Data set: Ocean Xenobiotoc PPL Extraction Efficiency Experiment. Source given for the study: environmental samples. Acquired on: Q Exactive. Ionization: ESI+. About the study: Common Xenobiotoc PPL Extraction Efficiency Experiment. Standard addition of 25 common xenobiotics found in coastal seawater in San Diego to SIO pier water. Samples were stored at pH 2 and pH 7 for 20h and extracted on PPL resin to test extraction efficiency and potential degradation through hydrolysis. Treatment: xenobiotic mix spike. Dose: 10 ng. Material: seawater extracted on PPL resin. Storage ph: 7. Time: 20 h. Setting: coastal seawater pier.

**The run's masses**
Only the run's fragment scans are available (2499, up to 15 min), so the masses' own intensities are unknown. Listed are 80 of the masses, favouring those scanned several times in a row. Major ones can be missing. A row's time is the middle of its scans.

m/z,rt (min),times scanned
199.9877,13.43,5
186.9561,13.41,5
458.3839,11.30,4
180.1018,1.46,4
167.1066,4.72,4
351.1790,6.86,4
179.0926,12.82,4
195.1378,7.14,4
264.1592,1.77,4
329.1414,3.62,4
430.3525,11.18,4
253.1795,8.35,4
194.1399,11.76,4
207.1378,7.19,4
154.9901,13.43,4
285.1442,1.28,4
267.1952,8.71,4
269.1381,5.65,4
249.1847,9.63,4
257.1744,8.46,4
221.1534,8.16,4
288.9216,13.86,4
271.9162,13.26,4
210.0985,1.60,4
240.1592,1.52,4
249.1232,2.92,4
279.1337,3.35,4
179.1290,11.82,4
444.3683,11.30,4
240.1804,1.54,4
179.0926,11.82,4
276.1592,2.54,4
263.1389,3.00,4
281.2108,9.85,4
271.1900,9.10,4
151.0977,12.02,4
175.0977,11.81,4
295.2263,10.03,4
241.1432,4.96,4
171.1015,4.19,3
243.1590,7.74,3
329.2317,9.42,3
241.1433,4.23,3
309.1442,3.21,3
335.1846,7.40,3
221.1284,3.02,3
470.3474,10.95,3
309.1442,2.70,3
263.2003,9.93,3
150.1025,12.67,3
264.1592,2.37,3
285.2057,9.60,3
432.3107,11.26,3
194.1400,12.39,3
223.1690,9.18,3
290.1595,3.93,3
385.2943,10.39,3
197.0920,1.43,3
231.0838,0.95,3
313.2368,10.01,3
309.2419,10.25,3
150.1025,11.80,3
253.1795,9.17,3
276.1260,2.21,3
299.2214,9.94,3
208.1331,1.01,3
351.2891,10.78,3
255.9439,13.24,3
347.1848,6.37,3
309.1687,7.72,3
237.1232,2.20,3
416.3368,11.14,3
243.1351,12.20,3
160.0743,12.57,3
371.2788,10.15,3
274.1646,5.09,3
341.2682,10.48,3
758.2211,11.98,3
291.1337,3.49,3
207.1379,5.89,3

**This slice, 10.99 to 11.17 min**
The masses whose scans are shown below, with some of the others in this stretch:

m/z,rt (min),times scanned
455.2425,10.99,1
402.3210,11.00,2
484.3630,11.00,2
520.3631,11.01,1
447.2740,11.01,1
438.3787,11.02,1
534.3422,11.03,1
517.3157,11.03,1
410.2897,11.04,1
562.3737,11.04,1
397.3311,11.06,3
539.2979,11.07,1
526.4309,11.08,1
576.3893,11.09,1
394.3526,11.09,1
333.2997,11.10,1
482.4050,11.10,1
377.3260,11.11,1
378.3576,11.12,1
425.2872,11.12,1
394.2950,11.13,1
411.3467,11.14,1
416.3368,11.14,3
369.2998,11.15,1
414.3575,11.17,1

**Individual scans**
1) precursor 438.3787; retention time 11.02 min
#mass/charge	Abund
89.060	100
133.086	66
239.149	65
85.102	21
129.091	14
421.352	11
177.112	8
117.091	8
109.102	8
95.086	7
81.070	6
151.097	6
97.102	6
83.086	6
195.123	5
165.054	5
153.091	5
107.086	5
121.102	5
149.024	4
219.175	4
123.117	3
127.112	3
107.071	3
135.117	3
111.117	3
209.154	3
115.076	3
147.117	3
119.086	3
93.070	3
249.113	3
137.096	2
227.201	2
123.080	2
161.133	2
Ion C23H52NO6+, likely [M+NH4]+ of C23H48O6; structure open. Confidence 0.95. Class: Organooxygen compounds.
Peak assignments:
  421.352 C23H49O6+
  239.149 C10H23O6+
  195.123 C8H19O5+
  153.091 C9H13O2+
  151.097 C6H15O4+
  129.091 C7H13O2+
  117.091 C6H13O2+
  109.102 C8H13+
  107.086 C8H11+
  97.102 C7H13+
  95.086 C7H11+
  85.102 C6H13+
  83.086 C6H11+
  81.070 C6H9+

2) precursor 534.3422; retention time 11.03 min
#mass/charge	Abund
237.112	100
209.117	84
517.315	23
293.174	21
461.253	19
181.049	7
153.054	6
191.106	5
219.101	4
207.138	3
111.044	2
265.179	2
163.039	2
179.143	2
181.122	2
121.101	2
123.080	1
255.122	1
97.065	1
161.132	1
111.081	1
Ion C30H48NO7+, likely [M+NH4]+ of C30H44O7; structure open. Confidence 0.93.
Peak assignments:
  237.112 C13H17O4+
  209.117 C12H17O3+
  191.106 C12H15O2+
  181.049 C9H9O4+
  153.054 C8H9O3+

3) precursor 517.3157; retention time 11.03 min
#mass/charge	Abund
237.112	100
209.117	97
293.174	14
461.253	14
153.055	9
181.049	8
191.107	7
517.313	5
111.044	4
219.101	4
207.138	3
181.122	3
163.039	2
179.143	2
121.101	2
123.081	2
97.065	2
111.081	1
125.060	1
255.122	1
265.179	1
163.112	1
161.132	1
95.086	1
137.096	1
Appears at about the same time as scan 2, and the two masses fit one molecule, C30H44O7, as [M+NH4]+ there and [M+H]+ here. So this ion is probably C30H45O7+.
Peak assignments:
  517.313 C30H45O7+ (precursor)
  461.253 C26H37O7+
  293.174 C17H25O4+
  237.112 C13H17O4+
  209.117 C12H17O3+
  191.107 C12H15O2+
  181.049 C9H9O4+
  153.055 C8H9O3+
  111.044 C6H7O2+

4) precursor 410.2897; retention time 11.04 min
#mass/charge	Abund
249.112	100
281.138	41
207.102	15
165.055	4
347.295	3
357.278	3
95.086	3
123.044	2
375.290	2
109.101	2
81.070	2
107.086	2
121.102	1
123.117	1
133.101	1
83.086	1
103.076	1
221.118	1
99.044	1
Ranked ion formulas (unconfirmed): C23H40NO5+ 0.71. If C23H40NO5+: assigned ions: 281.138 C15H21O5+, 207.102 C12H15O3+, 165.055 C9H9O3+. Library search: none.

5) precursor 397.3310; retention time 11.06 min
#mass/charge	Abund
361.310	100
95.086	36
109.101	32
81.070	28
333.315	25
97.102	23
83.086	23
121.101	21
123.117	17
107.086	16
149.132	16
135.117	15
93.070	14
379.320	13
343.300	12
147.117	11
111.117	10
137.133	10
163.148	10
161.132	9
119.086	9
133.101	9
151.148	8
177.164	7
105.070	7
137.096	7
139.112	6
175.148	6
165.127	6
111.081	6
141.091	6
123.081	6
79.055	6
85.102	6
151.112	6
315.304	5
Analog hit: FA 20:2 | [M+H]+ | delta +88.0524 | +C4H8O2. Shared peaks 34, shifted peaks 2. That gives C24H44O4 ([M+H]+). The scaffold is a hypothesis.
Peak assignments:
  379.320 C24H43O3+
  361.310 C24H41O2+
  177.164 C13H21+
  175.148 C13H19+
  163.148 C12H19+
  161.132 C12H17+
  151.148 C11H19+
  151.112 C10H15O+
  149.132 C11H17+
  147.117 C11H15+
  137.133 C10H17+
  137.096 C9H13O+
  135.117 C10H15+
  123.117 C9H15+
  119.086 C9H11+
  111.117 C8H15+
  111.081 C7H11O+
  109.101 C8H13+
  107.086 C8H11+
  105.070 C8H9+
  97.102 C7H13+
  95.086 C7H11+
  93.070 C7H9+
  85.102 C6H13+
  83.086 C6H11+
  81.070 C6H9+
  79.055 C6H7+

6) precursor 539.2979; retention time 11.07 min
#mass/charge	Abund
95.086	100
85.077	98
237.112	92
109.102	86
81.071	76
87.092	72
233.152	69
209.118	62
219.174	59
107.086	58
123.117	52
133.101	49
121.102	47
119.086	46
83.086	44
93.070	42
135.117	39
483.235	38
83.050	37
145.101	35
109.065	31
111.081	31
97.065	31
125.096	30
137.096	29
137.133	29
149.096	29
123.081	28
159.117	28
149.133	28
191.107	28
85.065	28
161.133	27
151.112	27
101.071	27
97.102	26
Elutes with scan 2, and together they fit one molecule, C30H44O7, as [M+NH4]+ there and [M+Na]+ here. The ion is then C30H44NaO7+.
Peak assignments:
  483.235 C26H36NaO7+
  237.112 C13H17O4+
  233.152 C13H22NaO2+
  219.174 C15H23O+
  209.118 C12H17O3+
  191.107 C12H15O2+
  161.133 C12H17+
  159.117 C12H15+
  151.112 C10H15O+
  149.133 C11H17+
  149.096 C10H13O+
  145.101 C11H13+
  137.133 C10H17+
  137.096 C9H13O+
  135.117 C10H15+
  125.096 C8H13O+
  123.117 C9H15+
  119.086 C9H11+
  111.081 C7H11O+
  109.102 C8H13+
  109.065 C7H9O+
  107.086 C8H11+
  97.102 C7H13+
  97.065 C6H9O+
  95.086 C7H11+
  93.070 C7H9+
  85.065 C5H9O+
  83.086 C6H11+
  83.050 C5H7O+
  81.071 C6H9+

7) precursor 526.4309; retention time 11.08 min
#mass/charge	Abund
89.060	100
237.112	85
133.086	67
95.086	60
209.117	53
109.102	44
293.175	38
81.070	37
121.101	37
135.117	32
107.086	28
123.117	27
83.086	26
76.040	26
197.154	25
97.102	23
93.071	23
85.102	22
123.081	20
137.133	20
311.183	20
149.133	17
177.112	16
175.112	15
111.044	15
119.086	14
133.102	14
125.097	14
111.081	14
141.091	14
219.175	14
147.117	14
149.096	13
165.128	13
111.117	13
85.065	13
Composition C27H60NO8+; not identified further. Confidence 0.97. Class: Organooxygen compounds. This scan alone may not settle the call.
Peak assignments:
  219.175 C15H23O+
  209.117 C12H17O3+
  197.154 C12H21O2+
  175.112 C12H15O+
  165.128 C11H17O+
  149.133 C11H17+
  149.096 C10H13O+
  147.117 C11H15+
  141.091 C8H13O2+
  137.133 C10H17+
  135.117 C10H15+
  125.097 C8H13O+
  123.117 C9H15+
  119.086 C9H11+
  111.117 C8H15+
  111.081 C7H11O+
  111.044 C6H7O2+
  109.102 C8H13+
  107.086 C8H11+
  97.102 C7H13+
  95.086 C7H11+
  93.071 C7H9+
  85.102 C6H13+
  85.065 C5H9O+
  83.086 C6H11+
  81.070 C6H9+

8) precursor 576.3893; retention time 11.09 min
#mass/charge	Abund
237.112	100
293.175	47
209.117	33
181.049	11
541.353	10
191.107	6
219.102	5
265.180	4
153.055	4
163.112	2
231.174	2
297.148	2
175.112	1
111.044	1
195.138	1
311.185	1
Ion formula probably C33H54NO7+. Confidence 0.80.
Peak assignments:
  541.353 C33H49O6+
  293.175 C17H25O4+
  265.180 C16H25O3+
  237.112 C13H17O4+
  219.102 C13H15O3+
  209.117 C12H17O3+
  191.107 C12H15O2+
  181.049 C9H9O4+

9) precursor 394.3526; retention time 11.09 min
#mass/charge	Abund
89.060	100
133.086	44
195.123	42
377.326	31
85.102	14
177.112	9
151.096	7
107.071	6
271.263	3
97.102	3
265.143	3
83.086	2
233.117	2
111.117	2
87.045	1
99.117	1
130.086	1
Ion C21H48NO5+, likely [M+NH4]+ of C21H44O5; structure open. Confidence 0.95.
Ranked candidates for C21H44O5 [M+NH4]+:
  2-[2-[2-(2-tridecoxyethoxy)ethoxy]ethoxy]ethanol, CCCCCCCCCCCCCOCCOCCOCCOCCO, p=13%
  2-[2-[2-(2-tridecan-7-yloxyethoxy)ethoxy]ethoxy]ethanol, CCCCCCC(CCCCCC)OCCOCCOCCOCCO, p=6%
  CCCCCCCCCCCC(C)OCCOCCOCCOCCO (in silico), p=4%
  other, p=77%
Peak assignments:
  377.326 C21H45O5+
  195.123 C8H19O5+
  151.096 C6H15O4+
  107.071 C4H11O3+
  85.102 C6H13+

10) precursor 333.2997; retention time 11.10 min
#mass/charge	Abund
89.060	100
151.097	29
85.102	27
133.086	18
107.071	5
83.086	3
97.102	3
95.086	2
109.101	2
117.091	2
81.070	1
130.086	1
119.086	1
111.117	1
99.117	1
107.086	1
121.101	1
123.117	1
Tentatively 2-[2-(2-tridecoxyethoxy)ethoxy]ethanol, CCCCCCCCCCCCCOCCOCCOCCO or a related isomer (C19H40O4, [M+H]+). Confidence 0.62. Class: Organooxygen compounds.
Peak assignments:
  151.097 C6H15O4+
  107.071 C4H11O3+
  85.102 C6H13+

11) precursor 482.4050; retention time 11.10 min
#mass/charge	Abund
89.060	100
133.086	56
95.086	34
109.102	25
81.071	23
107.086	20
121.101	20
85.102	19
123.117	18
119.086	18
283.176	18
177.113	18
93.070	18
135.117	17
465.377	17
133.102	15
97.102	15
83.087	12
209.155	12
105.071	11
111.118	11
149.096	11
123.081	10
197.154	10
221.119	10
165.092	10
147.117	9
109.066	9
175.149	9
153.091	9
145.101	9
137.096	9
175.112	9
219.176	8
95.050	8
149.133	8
Ion C25H56NO7+, likely [M+NH4]+ of C25H52O7; structure open. This scan alone may not settle the call. Confidence 0.93.
Peak assignments:
  283.176 C12H27O7+
  219.176 C15H23O+
  209.155 C13H21O2+
  197.154 C12H21O2+
  175.149 C13H19+
  175.112 C12H15O+
  165.092 C10H13O2+
  153.091 C9H13O2+
  149.133 C11H17+
  149.096 C10H13O+
  147.117 C11H15+
  145.101 C11H13+
  137.096 C9H13O+
  135.117 C10H15+
  123.117 C9H15+
  119.086 C9H11+
  111.118 C8H15+
  109.102 C8H13+
  109.066 C7H9O+
  107.086 C8H11+
  105.071 C8H9+
  97.102 C7H13+
  95.086 C7H11+
  95.050 C6H7O+
  93.070 C7H9+
  85.102 C6H13+
  83.087 C6H11+
  81.071 C6H9+

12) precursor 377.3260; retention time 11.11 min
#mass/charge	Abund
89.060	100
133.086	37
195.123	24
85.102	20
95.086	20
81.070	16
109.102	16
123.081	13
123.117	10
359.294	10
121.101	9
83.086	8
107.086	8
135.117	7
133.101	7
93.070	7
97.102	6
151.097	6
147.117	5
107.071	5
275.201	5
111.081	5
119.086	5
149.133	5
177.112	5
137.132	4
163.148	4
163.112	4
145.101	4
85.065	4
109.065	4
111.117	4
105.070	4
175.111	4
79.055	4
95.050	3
Appears at about the same time as scan 9, and together they fit one molecule, C21H44O5, as [M+NH4]+ there and [M+H]+ here. Tentatively 2-[2-[2-(2-tridecoxyethoxy)ethoxy]ethoxy]ethanol, CCCCCCCCCCCCCOCCOCCOCCOCCO or a related isomer (C21H44O5, [M+H]+). Confidence 0.58. Class: Organooxygen compounds.
Peak assignments:
  195.123 C8H19O5+
  163.148 C12H19+
  163.112 C11H15O+
  151.097 C6H15O4+
  149.133 C11H17+
  147.117 C11H15+
  137.132 C10H17+
  135.117 C10H15+
  123.117 C9H15+
  119.086 C9H11+
  111.081 C7H11O+
  109.102 C8H13+
  107.086 C8H11+
  107.071 C4H11O3+
  97.102 C7H13+
  95.086 C7H11+
  93.070 C7H9+
  85.102 C6H13+
  83.086 C6H11+
  81.070 C6H9+

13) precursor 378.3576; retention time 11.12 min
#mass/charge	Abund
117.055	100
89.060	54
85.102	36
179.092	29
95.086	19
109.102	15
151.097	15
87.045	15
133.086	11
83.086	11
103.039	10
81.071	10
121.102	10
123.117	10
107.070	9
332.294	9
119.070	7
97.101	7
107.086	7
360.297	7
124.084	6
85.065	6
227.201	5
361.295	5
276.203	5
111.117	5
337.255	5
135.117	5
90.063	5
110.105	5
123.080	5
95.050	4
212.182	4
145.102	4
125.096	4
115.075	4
Ion C21H48NO4+, likely [M+NH4]+ of C21H44O4; structure open. This scan alone may not settle the call. Confidence 0.81.
Peak assignments:
  151.097 C6H15O4+
  135.117 C10H15+
  125.096 C8H13O+
  123.117 C9H15+
  119.070 C5H11O3+
  117.055 C5H9O3+
  115.075 C6H11O2+
  111.117 C8H15+
  109.102 C8H13+
  107.086 C8H11+
  107.070 C4H11O3+
  103.039 C4H7O3+
  97.101 C7H13+
  95.086 C7H11+
  95.050 C6H7O+
  87.045 C4H7O2+
  85.102 C6H13+
  85.065 C5H9O+
  83.086 C6H11+
  81.071 C6H9+

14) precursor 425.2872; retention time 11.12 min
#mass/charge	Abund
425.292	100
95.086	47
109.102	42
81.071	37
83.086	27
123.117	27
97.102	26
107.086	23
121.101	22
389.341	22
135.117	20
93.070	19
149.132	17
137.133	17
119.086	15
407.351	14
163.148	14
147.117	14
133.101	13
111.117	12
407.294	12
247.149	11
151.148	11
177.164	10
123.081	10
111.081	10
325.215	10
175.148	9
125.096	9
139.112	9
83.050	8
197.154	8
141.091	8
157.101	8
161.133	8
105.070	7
By mass alone: 163.148 C12H19+, 161.133 C12H17+, 157.101 C12H13+, 151.148 C11H19+, 149.132 C11H17+, 147.117 C11H15+, 141.091 C8H13O2+, 139.112 C9H15O+, 137.133 C10H17+, 135.117 C10H15+, 125.096 C8H13O+, 123.117 C9H15+, 119.086 C9H11+, 111.117 C8H15+, 111.081 C7H11O+, 109.102 C8H13+, 107.086 C8H11+, 105.070 C8H9+, 97.102 C7H13+, 95.086 C7H11+, 93.070 C7H9+, 83.086 C6H11+, 81.071 C6H9+. Ranked ion formulas (unconfirmed): C22H42NaO6+ 0.14. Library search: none.

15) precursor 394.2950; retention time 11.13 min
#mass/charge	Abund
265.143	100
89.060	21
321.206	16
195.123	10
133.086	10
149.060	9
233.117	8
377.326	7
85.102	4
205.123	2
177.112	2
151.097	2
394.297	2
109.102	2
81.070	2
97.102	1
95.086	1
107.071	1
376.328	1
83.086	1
Ion formula probably C23H40NO4+. Confidence 0.55.
Peak assignments:
  394.297 C23H40NO4+ (precursor)
  321.206 C19H29O4+
  265.143 C15H21O4+
  149.060 C9H9O2+

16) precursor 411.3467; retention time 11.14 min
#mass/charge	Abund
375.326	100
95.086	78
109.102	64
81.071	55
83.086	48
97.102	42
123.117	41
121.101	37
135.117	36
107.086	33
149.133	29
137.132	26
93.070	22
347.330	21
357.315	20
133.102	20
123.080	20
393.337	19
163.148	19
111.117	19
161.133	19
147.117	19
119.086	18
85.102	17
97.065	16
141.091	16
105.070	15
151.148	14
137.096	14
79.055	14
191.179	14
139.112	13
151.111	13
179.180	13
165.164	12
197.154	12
Composition C25H47O4+; not identified further. Confidence 0.97.
Peak assignments:
  393.337 C25H45O3+
  375.326 C25H43O2+
  357.315 C25H41O+
  197.154 C12H21O2+
  191.179 C14H23+
  179.180 C13H23+
  165.164 C12H21+
  163.148 C12H19+
  161.133 C12H17+
  151.148 C11H19+
  151.111 C10H15O+
  149.133 C11H17+
  147.117 C11H15+
  141.091 C8H13O2+
  139.112 C9H15O+
  137.132 C10H17+
  137.096 C9H13O+
  135.117 C10H15+
  123.117 C9H15+
  119.086 C9H11+
  111.117 C8H15+
  109.102 C8H13+
  107.086 C8H11+
  105.070 C8H9+
  97.102 C7H13+
  97.065 C6H9O+
  95.086 C7H11+
  93.070 C7H9+
  85.102 C6H13+
  83.086 C6H11+
  81.071 C6H9+
  79.055 C6H7+

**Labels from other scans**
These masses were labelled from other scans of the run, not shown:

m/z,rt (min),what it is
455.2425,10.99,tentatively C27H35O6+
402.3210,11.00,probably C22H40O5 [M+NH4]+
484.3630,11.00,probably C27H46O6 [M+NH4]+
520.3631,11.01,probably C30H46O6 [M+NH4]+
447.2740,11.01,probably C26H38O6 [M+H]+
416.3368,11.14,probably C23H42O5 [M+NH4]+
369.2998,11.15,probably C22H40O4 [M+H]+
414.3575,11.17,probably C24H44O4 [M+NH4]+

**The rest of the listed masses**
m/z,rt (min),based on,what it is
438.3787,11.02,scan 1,"probably C23H48O6 [M+NH4]+, in a PEG-type series, so probably a contaminant"
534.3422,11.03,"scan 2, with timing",probably [M+NH4]+ of the molecule that gives 517.3157 (C30H44O7)
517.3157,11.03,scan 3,probably C30H44O7 [M+H]+
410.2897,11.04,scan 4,unknown
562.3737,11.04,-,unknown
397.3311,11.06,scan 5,probably C24H44O4 [M+H]+
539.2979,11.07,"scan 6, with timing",probably [M+Na]+ of the molecule that gives 517.3157 (C30H44O7)
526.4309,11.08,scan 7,"probably C27H60NO8+, in a PEG-type series, so probably a contaminant"
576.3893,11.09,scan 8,tentatively C33H54NO7+
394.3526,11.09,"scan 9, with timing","probably [M+NH4]+ of the molecule that gives 377.3260 (C21H44O5), usually a lab contaminant"
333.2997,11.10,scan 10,"tentatively 2-[2-(2-tridecoxyethoxy)ethoxy]ethanol or an isomer, C19H40O4 [M+H]+, usually a lab contaminant"
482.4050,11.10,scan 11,"probably C25H52O7 [M+NH4]+, in a PEG-type series, so probably a contaminant"
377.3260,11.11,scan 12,"tentatively 2-[2-[2-(2-tridecoxyethoxy)ethoxy]ethoxy]ethanol or an isomer, C21H44O5 [M+H]+, usually a lab contaminant"
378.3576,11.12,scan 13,"probably C21H44O4 [M+NH4]+, in a PEG-type series, so probably a contaminant"
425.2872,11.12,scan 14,unknown
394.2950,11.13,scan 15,tentatively C23H40NO4+
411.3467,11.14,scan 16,C25H47O4+

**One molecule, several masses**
- At 11.03 min, 3 masses probably come from one molecule, C30H44O7: 517.3157 [M+H]+, 539.2979 [M+Na]+ and 534.3422 [M+NH4]+.
- At 11.11 min, 2 masses probably come from one molecule, tentatively 2-[2-[2-(2-tridecoxyethoxy)ethoxy]ethoxy]ethanol or an isomer (C21H44O5), usually a lab contaminant: 377.3260 [M+H]+ and 394.3526 [M+NH4]+.